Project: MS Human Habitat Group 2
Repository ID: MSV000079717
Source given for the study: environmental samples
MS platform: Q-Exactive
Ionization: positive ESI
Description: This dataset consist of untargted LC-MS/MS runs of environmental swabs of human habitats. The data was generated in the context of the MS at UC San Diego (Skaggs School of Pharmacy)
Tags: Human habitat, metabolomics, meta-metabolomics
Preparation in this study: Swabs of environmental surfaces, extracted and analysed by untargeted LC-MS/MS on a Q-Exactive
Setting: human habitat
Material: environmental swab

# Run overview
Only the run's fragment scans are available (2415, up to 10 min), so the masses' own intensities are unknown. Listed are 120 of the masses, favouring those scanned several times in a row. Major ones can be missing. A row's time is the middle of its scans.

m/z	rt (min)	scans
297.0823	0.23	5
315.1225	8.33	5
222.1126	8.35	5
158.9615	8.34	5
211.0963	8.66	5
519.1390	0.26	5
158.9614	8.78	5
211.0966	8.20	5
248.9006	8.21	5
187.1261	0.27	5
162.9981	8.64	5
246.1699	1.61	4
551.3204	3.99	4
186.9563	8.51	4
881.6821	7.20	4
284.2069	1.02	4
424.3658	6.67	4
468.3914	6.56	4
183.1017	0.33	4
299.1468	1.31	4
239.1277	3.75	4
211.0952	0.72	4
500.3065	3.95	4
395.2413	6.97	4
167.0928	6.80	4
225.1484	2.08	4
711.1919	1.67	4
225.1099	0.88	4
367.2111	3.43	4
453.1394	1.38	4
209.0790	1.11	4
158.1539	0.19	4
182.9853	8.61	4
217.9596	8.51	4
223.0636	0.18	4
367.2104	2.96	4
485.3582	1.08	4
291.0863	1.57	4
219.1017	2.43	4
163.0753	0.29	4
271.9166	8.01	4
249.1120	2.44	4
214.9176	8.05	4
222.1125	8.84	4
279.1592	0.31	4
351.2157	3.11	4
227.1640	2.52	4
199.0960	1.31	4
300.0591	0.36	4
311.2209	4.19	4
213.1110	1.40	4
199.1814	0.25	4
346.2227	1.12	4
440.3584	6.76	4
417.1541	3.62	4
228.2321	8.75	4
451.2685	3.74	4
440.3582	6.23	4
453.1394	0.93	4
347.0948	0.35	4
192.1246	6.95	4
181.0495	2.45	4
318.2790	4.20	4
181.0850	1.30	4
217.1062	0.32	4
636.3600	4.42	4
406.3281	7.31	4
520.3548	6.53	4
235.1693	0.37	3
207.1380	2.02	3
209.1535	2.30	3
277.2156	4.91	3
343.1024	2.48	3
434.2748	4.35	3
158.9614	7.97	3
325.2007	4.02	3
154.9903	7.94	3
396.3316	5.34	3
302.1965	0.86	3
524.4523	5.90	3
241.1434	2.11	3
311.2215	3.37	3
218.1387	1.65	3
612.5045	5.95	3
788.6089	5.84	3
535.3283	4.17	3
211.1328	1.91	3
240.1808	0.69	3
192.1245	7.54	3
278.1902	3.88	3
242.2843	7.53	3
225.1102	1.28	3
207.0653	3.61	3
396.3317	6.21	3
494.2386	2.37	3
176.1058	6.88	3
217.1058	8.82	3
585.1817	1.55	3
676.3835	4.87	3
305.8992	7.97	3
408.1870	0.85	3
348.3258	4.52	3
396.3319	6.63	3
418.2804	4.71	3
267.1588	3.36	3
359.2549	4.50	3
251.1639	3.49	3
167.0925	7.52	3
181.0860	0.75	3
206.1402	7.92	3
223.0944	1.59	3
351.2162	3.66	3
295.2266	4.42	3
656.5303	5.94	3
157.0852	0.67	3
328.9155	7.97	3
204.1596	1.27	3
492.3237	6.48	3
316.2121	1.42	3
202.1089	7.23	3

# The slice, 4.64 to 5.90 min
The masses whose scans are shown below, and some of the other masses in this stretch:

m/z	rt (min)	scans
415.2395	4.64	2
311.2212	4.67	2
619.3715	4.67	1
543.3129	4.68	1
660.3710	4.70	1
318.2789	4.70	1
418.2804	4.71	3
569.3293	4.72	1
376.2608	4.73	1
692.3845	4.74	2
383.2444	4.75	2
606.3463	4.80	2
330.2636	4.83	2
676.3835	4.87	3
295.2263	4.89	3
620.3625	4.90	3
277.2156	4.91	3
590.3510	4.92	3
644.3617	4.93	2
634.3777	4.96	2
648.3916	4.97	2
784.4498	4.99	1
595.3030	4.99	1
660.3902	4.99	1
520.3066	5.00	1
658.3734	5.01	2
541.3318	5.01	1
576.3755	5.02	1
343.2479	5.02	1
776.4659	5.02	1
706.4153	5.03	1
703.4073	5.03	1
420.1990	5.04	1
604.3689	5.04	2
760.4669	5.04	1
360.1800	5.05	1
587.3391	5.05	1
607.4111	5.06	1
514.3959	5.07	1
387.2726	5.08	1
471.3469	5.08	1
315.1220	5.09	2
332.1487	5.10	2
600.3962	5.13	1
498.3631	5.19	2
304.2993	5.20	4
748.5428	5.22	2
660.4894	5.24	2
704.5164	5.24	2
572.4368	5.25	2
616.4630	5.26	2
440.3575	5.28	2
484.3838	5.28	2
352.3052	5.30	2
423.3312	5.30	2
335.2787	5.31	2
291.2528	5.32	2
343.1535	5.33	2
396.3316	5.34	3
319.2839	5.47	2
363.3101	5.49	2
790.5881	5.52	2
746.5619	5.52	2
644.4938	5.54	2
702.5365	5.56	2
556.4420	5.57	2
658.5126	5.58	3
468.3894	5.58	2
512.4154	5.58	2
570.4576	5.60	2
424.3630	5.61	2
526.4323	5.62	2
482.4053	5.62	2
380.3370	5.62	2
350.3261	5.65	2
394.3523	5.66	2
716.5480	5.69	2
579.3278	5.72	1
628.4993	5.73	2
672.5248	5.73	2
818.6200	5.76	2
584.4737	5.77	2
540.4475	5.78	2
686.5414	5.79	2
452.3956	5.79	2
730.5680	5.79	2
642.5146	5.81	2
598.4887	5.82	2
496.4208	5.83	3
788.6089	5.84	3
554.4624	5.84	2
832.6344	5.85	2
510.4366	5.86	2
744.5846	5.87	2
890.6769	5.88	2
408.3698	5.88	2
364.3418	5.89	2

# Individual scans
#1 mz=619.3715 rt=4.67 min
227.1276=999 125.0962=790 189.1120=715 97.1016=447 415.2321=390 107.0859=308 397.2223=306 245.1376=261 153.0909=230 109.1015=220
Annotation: Ion formula probably C31H55O12+. Another ion of the same compound would help confirm this.

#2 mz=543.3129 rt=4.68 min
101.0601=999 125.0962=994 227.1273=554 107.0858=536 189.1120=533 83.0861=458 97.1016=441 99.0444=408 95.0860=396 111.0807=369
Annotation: By mass alone: 125.0962 C8H13O+, 107.0858 C8H11+, 101.0601 C5H9O2+, 97.1016 C7H13+, 83.0861 C6H11+.

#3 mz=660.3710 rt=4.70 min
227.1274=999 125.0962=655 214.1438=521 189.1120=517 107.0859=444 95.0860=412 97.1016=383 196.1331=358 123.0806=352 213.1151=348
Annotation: Ion formula probably C32H50N7O8+. The call may need more than this one scan.

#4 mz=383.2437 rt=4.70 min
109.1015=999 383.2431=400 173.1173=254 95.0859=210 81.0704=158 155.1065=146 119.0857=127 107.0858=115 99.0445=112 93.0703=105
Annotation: Fragments: 173.1173 C9H17O3+, 155.1065 C9H15O2+, 119.0857 C9H11+, 109.1015 C8H13+, 95.0859 C7H11+, 81.0704 C6H9+. Ion formula probably C21H35O6+.

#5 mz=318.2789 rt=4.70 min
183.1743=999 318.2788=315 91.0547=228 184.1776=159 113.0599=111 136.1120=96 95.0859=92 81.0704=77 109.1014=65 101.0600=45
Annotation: C21H36NO+; most likely C21H36NO as [M]+. No structure assigned.
Candidates for C21H36NO [M]+, with the chance of each: CCCCCCCCC(=O)CCC[N+](C)(C)Cc1ccccc1 (in silico) 13%; none of these 87%

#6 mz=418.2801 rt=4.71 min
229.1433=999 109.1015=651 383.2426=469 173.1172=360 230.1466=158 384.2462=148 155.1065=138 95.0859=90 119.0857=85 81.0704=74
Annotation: Losses from the precursor: H2O + NH3 to 383.2426. Assigned product ions: 383.2426 C21H35O6+, 229.1433 C12H21O4+, 173.1172 C9H17O3+, 155.1065 C9H15O2+, 109.1015 C8H13+, 95.0859 C7H11+. Ion formula probably C21H40NO7+.

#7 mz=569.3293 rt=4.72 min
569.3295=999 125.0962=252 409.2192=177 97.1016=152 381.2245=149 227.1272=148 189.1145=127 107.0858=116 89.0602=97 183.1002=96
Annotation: C28H50NaO10+; most likely C28H50O10 as [M+Na]+. No structure assigned. Another ion of the same compound would help confirm this.

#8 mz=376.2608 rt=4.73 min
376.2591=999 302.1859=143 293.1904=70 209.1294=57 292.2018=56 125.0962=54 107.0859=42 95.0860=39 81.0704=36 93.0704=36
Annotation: Tentatively CC(C)(C)C(=O)Nc1cc(NC(=O)C(C)(C)C)cc(NC(=O)C(C)(C)C)c1 (C21H33N3O3, [M+H]+). This scan alone may not settle the call.
Candidates for C21H33N3O3 [M+H]+, with the chance of each: CC(C)(C)C(=O)Nc1cc(NC(=O)C(C)(C)C)cc(NC(=O)C(C)(C)C)c1 61%; N-[3,5-bis(2-methylbutanoylamino)phenyl]-2-methylbutanamide, CCC(C)C(=O)Nc1cc(NC(=O)C(C)CC)cc(NC(=O)C(C)CC)c1 4%; none of these 35%

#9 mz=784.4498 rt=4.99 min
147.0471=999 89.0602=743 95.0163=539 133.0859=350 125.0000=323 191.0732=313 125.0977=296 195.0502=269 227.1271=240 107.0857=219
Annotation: By mass alone: 133.0859 C6H13O3+, 107.0857 C8H11+, 89.0602 C4H9O2+. Often a marker: 133.0859 (polyethylene glycol unit), 89.0602 (polyethylene glycol unit); isomers are possible.

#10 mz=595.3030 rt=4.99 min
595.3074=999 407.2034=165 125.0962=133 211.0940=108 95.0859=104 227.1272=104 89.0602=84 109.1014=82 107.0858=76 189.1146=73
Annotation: By mass alone: 125.0962 C8H13O+, 109.1014 C8H13+, 107.0858 C8H11+, 95.0859 C7H11+, 89.0602 C4H9O2+. Often a marker: 89.0602 (polyethylene glycol unit); isomers are possible.

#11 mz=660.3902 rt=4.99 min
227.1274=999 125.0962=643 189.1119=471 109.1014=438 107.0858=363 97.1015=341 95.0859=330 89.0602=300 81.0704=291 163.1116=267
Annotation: By mass alone: 125.0962 C8H13O+, 109.1014 C8H13+, 107.0858 C8H11+, 97.1015 C7H13+, 95.0859 C7H11+.

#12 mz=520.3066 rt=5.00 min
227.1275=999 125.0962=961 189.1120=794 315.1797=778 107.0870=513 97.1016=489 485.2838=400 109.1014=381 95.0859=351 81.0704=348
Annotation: By mass alone: 125.0962 C8H13O+, 109.1014 C8H13+, 97.1016 C7H13+, 95.0859 C7H11+, 81.0704 C6H9+.

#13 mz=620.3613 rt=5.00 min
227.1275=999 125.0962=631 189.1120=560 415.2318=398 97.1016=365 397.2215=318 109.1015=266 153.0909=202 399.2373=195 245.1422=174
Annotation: Ion formula probably C30H54NO12+.

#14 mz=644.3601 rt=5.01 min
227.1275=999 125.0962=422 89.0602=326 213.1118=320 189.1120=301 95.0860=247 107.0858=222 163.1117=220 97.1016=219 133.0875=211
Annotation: By mass alone: 163.1117 C11H15O+, 125.0962 C8H13O+, 107.0858 C8H11+, 95.0860 C7H11+, 89.0602 C4H9O2+. Often a marker: 89.0602 (polyethylene glycol unit); isomers are possible.

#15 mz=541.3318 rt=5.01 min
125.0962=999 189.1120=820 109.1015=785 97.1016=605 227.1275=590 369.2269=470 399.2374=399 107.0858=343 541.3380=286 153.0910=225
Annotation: By mass alone: 125.0962 C8H13O+, 109.1015 C8H13+, 107.0858 C8H11+, 97.1016 C7H13+. Tentative formulas, best first: C24H49N2O11+ 0.42.

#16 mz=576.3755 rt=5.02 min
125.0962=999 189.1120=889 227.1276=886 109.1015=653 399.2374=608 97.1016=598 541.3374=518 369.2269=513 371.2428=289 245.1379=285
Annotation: Assigned product ions: 227.1276 C12H19O4+, 189.1120 C9H17O4+, 125.0962 C8H13O+. Ion formula probably C29H54NO10+.

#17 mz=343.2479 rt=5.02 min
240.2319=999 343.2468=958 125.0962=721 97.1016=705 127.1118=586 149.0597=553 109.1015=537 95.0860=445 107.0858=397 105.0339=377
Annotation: The ion is C19H35O5+. This scan alone may not settle the call.

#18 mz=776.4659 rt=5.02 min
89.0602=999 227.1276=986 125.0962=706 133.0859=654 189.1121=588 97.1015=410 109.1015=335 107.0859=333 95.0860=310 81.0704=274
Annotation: By mass alone: 133.0859 C6H13O3+, 125.0962 C8H13O+, 109.1015 C8H13+, 97.1015 C7H13+, 89.0602 C4H9O2+. Often a marker: 133.0859 (polyethylene glycol unit), 89.0602 (polyethylene glycol unit); isomers are possible.

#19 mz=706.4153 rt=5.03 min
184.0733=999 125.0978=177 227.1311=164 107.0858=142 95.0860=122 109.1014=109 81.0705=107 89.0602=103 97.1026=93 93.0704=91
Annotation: By mass alone: 109.1014 C8H13+, 107.0858 C8H11+, 95.0860 C7H11+, 89.0602 C4H9O2+, 81.0705 C6H9+. Tentative formulas, best first: C38H60NO11+ 0.35.

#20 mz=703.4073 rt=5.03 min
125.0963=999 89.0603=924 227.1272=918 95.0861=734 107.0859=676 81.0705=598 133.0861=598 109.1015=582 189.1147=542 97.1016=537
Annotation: By mass alone: 125.0963 C8H13O+, 107.0859 C8H11+, 95.0861 C7H11+, 89.0603 C4H9O2+, 81.0705 C6H9+. Often a marker: 89.0603 (polyethylene glycol unit); isomers are possible. Tentative formulas, best first: C39H59O11+ 0.11.

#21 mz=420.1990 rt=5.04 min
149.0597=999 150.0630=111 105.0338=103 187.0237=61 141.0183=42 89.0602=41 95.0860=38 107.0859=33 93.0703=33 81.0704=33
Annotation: Tentative formulas, best first: C20H31NNaO7+ 0.23.

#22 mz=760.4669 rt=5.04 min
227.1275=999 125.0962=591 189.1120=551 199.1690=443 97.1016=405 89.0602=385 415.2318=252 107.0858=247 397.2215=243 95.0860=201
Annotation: By mass alone: 125.0962 C8H13O+, 107.0858 C8H11+, 97.1016 C7H13+, 95.0860 C7H11+, 89.0602 C4H9O2+. Often a marker: 89.0602 (polyethylene glycol unit); isomers are possible.

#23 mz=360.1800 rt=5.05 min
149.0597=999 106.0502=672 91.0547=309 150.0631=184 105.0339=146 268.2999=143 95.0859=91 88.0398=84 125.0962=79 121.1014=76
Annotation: Ion formula probably C20H26NO5+. This scan alone may not settle the call.

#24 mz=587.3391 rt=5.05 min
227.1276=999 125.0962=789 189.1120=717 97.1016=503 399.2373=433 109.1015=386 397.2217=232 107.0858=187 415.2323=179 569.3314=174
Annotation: Peaks explained: 399.2373 C21H35O7+, 227.1276 C12H19O4+, 189.1120 C9H17O4+, 125.0962 C8H13O+, 109.1015 C8H13+, 97.1016 C7H13+. Ion formula probably C30H51O11+.

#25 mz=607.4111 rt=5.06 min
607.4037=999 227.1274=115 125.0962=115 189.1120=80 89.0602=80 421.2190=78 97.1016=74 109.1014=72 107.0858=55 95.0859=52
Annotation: By mass alone: 125.0962 C8H13O+, 109.1014 C8H13+, 107.0858 C8H11+, 97.1016 C7H13+, 89.0602 C4H9O2+. Often a marker: 89.0602 (polyethylene glycol unit); isomers are possible.

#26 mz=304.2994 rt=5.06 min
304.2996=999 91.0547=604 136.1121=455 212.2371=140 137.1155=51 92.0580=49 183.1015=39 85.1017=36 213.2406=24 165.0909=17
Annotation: Peaks explained: 212.2371 C14H30N+, 136.1121 C9H14N+, 91.0547 C7H7+, 85.1017 C6H13+. C21H38N+; most likely C21H38N as [M]+. No structure assigned. Likely class: Benzene and substituted derivatives.

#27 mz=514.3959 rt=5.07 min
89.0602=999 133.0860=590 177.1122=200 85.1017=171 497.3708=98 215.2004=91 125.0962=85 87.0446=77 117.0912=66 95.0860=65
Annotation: Tentatively CCCCCCCCCOCCOCCOCCOCCOCCOCCOCCOCCO (C25H52O9, [M+NH4]+). Likely class: Organooxygen compounds.
Candidates for C25H52O9 [M+NH4]+, with the chance of each: CCCCCCCCCOCCOCCOCCOCCOCCOCCOCCOCCO 61%; none of these 39%

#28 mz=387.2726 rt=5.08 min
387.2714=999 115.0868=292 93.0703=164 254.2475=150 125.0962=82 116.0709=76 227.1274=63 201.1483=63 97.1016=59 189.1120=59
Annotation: C19H40NaO6+; most likely C19H40O6 as [M+Na]+. No structure assigned. Another ion of the same compound would help confirm this.

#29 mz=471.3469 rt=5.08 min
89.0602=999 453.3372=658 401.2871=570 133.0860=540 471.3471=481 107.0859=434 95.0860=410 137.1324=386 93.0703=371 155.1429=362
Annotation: Losses from the precursor: H2O to 453.3372. Assigned product ions: 453.3372 C30H45O3+, 137.1324 C10H17+, 107.0859 C8H11+, 95.0860 C7H11+. C30H47O4+; most likely C30H46O4 as [M+H]+. No structure assigned.

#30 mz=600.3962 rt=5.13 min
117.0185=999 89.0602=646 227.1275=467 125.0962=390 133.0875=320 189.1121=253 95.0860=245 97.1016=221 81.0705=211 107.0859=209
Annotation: By mass alone: 125.0962 C8H13O+, 117.0185 C4H5O4+, 97.1016 C7H13+, 95.0860 C7H11+, 89.0602 C4H9O2+. Often a marker: 89.0602 (polyethylene glycol unit); isomers are possible. Tentative formulas, best first: C28H58NO12+ 0.25.

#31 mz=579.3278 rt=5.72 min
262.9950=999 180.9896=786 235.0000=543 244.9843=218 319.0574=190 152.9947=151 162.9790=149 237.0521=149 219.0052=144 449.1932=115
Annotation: C28H52O10P+; most likely C28H51O10P as [M+H]+. No structure assigned.
Candidates for C28H51O10P [M+H]+, with the chance of each: CCCCOC(=O)CC(C(=O)OCCCC)P(=O)(OCCCC)C(CC(=O)OCCCC)C(=O)OCCCC (in silico) 18%; none of these 82%

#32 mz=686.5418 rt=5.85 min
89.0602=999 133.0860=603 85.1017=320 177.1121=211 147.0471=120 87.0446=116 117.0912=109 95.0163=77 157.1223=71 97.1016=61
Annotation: [M+NH4]+ of C35H72O11; a weak lead is CCCCCCCCCCCCCCCOCCOCCOCCOCCOCCOCCOCCOCCOCCOCCO or something close to it. Likely class: Organooxygen compounds.

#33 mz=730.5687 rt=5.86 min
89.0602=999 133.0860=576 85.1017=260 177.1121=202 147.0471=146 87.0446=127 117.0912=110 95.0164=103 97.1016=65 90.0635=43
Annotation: Assigned product ions: 177.1121 C8H17O4+, 133.0860 C6H13O3+, 89.0602 C4H9O2+, 85.1017 C6H13+. [M+NH4]+ of C37H76O12; a weak lead is CCCCCCCCCCCCCCCOCCOCCOCCOCCOCCOCCOCCOCCOCCOCCOCCO or something close to it. Likely class: Organooxygen compounds.
Candidates for C37H76O12 [M+NH4]+, with the chance of each: CCCCCCCCCCCCCCCOCCOCCOCCOCCOCCOCCOCCOCCOCCOCCOCCO 41%; none of these 59%

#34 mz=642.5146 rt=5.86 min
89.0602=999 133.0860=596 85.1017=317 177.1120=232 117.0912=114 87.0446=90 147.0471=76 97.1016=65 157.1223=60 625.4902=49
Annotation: [M+NH4]+ of C33H68O10; a weak lead is CCCCCCCCCCCCCCCOCCOCCOCCOCCOCCOCCOCCOCCOCCO or something close to it. Likely class: Organooxygen compounds.

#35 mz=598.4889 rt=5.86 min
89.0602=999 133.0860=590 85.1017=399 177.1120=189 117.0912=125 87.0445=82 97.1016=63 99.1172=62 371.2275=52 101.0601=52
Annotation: [M+NH4]+ of C31H64O9; a weak lead is CCCCCCCCCCCCCCCOCCOCCOCCOCCOCCOCCOCCOCCO or something close to it. Likely class: Organooxygen compounds.

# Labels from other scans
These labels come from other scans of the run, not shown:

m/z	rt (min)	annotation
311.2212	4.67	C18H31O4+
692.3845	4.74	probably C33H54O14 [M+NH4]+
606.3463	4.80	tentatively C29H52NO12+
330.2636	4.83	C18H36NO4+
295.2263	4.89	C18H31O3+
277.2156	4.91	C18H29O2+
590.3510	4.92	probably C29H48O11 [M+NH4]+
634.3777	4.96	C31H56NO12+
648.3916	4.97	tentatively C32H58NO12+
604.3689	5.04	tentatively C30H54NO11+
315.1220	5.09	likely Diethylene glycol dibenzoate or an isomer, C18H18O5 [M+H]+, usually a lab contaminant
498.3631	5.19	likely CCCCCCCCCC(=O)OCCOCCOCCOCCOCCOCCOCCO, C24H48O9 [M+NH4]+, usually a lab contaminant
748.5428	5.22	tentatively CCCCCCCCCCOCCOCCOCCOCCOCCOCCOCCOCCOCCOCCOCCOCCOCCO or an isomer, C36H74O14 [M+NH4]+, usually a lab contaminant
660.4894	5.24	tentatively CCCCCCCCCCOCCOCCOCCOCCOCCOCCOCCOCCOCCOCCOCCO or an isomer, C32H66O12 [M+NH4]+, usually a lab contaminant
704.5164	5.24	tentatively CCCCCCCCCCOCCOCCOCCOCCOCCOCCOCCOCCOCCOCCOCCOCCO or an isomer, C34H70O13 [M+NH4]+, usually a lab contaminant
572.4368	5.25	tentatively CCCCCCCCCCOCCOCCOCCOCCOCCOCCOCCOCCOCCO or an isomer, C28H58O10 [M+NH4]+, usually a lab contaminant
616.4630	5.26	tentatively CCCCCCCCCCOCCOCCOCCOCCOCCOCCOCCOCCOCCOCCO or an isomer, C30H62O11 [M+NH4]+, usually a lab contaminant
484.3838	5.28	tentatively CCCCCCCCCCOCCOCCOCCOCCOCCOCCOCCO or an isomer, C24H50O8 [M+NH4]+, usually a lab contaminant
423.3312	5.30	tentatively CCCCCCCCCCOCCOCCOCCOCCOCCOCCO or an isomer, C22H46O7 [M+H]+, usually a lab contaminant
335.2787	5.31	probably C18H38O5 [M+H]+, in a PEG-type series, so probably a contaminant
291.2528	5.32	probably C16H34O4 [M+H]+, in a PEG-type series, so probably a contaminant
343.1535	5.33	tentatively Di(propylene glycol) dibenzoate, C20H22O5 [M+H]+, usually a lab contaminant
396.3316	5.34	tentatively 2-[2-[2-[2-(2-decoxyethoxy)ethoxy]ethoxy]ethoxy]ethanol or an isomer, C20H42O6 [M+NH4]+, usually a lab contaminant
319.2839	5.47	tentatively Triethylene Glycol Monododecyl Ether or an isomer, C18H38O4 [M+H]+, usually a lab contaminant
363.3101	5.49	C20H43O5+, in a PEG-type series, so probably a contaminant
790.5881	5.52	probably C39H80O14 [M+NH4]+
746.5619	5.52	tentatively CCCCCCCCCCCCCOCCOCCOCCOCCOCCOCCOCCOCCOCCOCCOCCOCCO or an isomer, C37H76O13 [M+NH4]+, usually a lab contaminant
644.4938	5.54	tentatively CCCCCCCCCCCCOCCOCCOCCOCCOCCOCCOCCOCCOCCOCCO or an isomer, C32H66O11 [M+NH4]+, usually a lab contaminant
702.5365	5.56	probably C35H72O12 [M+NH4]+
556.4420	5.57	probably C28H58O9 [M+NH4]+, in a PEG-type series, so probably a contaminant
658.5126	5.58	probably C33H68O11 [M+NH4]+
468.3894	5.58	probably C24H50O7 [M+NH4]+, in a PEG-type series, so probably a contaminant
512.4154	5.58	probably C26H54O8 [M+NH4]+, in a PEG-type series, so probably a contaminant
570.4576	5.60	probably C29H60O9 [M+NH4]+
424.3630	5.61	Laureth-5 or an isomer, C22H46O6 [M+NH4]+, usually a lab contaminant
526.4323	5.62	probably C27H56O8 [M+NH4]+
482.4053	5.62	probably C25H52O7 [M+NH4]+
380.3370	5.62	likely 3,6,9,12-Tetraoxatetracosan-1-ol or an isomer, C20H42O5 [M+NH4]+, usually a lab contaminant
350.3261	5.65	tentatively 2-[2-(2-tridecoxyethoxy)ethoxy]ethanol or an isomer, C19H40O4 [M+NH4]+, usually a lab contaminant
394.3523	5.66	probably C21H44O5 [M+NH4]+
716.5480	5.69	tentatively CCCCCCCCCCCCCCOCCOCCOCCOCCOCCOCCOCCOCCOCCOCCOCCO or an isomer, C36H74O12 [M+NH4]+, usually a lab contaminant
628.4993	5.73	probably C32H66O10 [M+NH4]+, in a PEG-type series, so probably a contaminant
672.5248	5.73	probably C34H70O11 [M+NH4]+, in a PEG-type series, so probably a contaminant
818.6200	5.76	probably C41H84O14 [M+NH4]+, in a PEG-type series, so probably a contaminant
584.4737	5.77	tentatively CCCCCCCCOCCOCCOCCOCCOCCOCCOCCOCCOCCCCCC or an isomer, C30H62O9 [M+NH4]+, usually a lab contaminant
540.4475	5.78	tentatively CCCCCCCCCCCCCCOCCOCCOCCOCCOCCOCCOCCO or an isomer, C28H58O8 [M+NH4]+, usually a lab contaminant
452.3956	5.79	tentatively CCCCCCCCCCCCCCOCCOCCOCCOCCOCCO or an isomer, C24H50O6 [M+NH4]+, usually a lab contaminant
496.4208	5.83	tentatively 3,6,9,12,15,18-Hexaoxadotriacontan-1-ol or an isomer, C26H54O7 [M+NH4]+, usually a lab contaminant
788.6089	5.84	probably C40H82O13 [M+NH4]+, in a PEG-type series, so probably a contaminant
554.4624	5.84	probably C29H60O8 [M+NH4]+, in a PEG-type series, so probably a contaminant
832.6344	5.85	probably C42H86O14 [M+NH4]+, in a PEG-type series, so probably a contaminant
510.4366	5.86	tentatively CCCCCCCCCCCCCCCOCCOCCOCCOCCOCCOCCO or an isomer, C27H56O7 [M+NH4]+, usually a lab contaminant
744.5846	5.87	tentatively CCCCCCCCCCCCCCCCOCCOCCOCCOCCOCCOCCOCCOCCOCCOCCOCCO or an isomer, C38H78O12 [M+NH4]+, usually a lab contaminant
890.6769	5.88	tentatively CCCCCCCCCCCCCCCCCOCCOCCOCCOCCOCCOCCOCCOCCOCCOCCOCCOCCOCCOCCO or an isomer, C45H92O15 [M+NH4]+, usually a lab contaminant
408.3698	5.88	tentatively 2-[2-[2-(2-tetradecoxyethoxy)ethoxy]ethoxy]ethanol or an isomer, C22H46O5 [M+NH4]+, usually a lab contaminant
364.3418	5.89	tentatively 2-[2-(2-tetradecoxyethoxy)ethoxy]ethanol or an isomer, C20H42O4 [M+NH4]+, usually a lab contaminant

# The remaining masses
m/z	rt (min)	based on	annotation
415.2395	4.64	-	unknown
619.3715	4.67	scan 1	tentatively C31H55O12+
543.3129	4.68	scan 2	unknown
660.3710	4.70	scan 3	tentatively C32H50N7O8+
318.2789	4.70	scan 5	probably C21H36NO [M]+
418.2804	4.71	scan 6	tentatively C21H40NO7+
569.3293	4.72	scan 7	probably C28H50O10 [M+Na]+
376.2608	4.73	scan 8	tentatively CC(C)(C)C(=O)Nc1cc(NC(=O)C(C)(C)C)cc(NC(=O)C(C)(C)C)c1, C21H33N3O3 [M+H]+, usually a lab contaminant
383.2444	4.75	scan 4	tentatively C21H35O6+
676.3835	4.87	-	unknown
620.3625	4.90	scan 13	tentatively C30H54NO12+
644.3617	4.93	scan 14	unknown
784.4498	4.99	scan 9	unknown
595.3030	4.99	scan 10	unknown
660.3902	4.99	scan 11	unknown
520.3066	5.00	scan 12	unknown
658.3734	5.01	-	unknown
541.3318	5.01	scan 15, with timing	probably [M+2Na-H]+ of the molecule that gives 514.3959 (tentatively CCCCCCCCCOCCOCCOCCOCCOCCOCCOCCOCCO), usually a lab contaminant
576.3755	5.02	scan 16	tentatively C29H54NO10+
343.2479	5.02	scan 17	probably C19H35O5+
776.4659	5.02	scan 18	unknown
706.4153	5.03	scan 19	unknown
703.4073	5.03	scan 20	unknown
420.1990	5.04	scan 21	unknown
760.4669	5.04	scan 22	unknown
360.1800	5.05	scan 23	tentatively C20H26NO5+
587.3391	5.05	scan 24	tentatively C30H51O11+
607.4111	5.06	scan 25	unknown
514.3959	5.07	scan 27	tentatively CCCCCCCCCOCCOCCOCCOCCOCCOCCOCCOCCO, C25H52O9 [M+NH4]+, usually a lab contaminant
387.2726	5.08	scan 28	probably C19H40O6 [M+Na]+
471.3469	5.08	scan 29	probably C30H46O4 [M+H]+
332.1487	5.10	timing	probably [M+NH4]+ of the molecule that gives 315.1220 (likely Diethylene glycol dibenzoate or an isomer), usually a lab contaminant
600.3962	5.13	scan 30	unknown
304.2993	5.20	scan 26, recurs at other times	probably C21H38N [M]+ (perhaps background, or a peak's tail)
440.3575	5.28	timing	probably [M+NH4]+ of the molecule that gives 423.3312 (tentatively CCCCCCCCCCOCCOCCOCCOCCOCCOCCO or an isomer), usually a lab contaminant
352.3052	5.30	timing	probably [M+NH4]+ of the molecule that gives 335.2787 (C18H38O5), in a PEG-type series, so probably a contaminant
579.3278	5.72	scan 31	probably C28H51O10P [M+H]+
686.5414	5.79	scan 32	tentatively CCCCCCCCCCCCCCCOCCOCCOCCOCCOCCOCCOCCOCCOCCOCCO or an isomer, C35H72O11 [M+NH4]+, usually a lab contaminant
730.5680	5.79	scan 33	tentatively CCCCCCCCCCCCCCCOCCOCCOCCOCCOCCOCCOCCOCCOCCOCCOCCO or an isomer, C37H76O12 [M+NH4]+, usually a lab contaminant
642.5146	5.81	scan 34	tentatively CCCCCCCCCCCCCCCOCCOCCOCCOCCOCCOCCOCCOCCOCCO or an isomer, C33H68O10 [M+NH4]+, usually a lab contaminant
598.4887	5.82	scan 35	tentatively CCCCCCCCCCCCCCCOCCOCCOCCOCCOCCOCCOCCOCCO or an isomer, C31H64O9 [M+NH4]+, usually a lab contaminant

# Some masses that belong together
- At 5.07 min, 2 masses probably come from one molecule, tentatively CCCCCCCCCOCCOCCOCCOCCOCCOCCOCCOCCO (C25H52O9), usually a lab contaminant: 514.3959 [M+NH4]+ and 541.3318 [M+2Na-H]+.
- At 5.09 min, 2 masses probably come from one molecule, likely Diethylene glycol dibenzoate or an isomer (C18H18O5), usually a lab contaminant: 315.1220 [M+H]+ and 332.1487 [M+NH4]+.
- At 5.30 min, 2 masses probably come from one molecule, tentatively CCCCCCCCCCOCCOCCOCCOCCOCCOCCO or an isomer (C22H46O7), usually a lab contaminant: 423.3312 [M+H]+ and 440.3575 [M+NH4]+.
- At 5.31 min, 2 masses probably come from one molecule, C18H38O5, in a PEG-type series, so probably a contaminant: 335.2787 [M+H]+ and 352.3052 [M+NH4]+.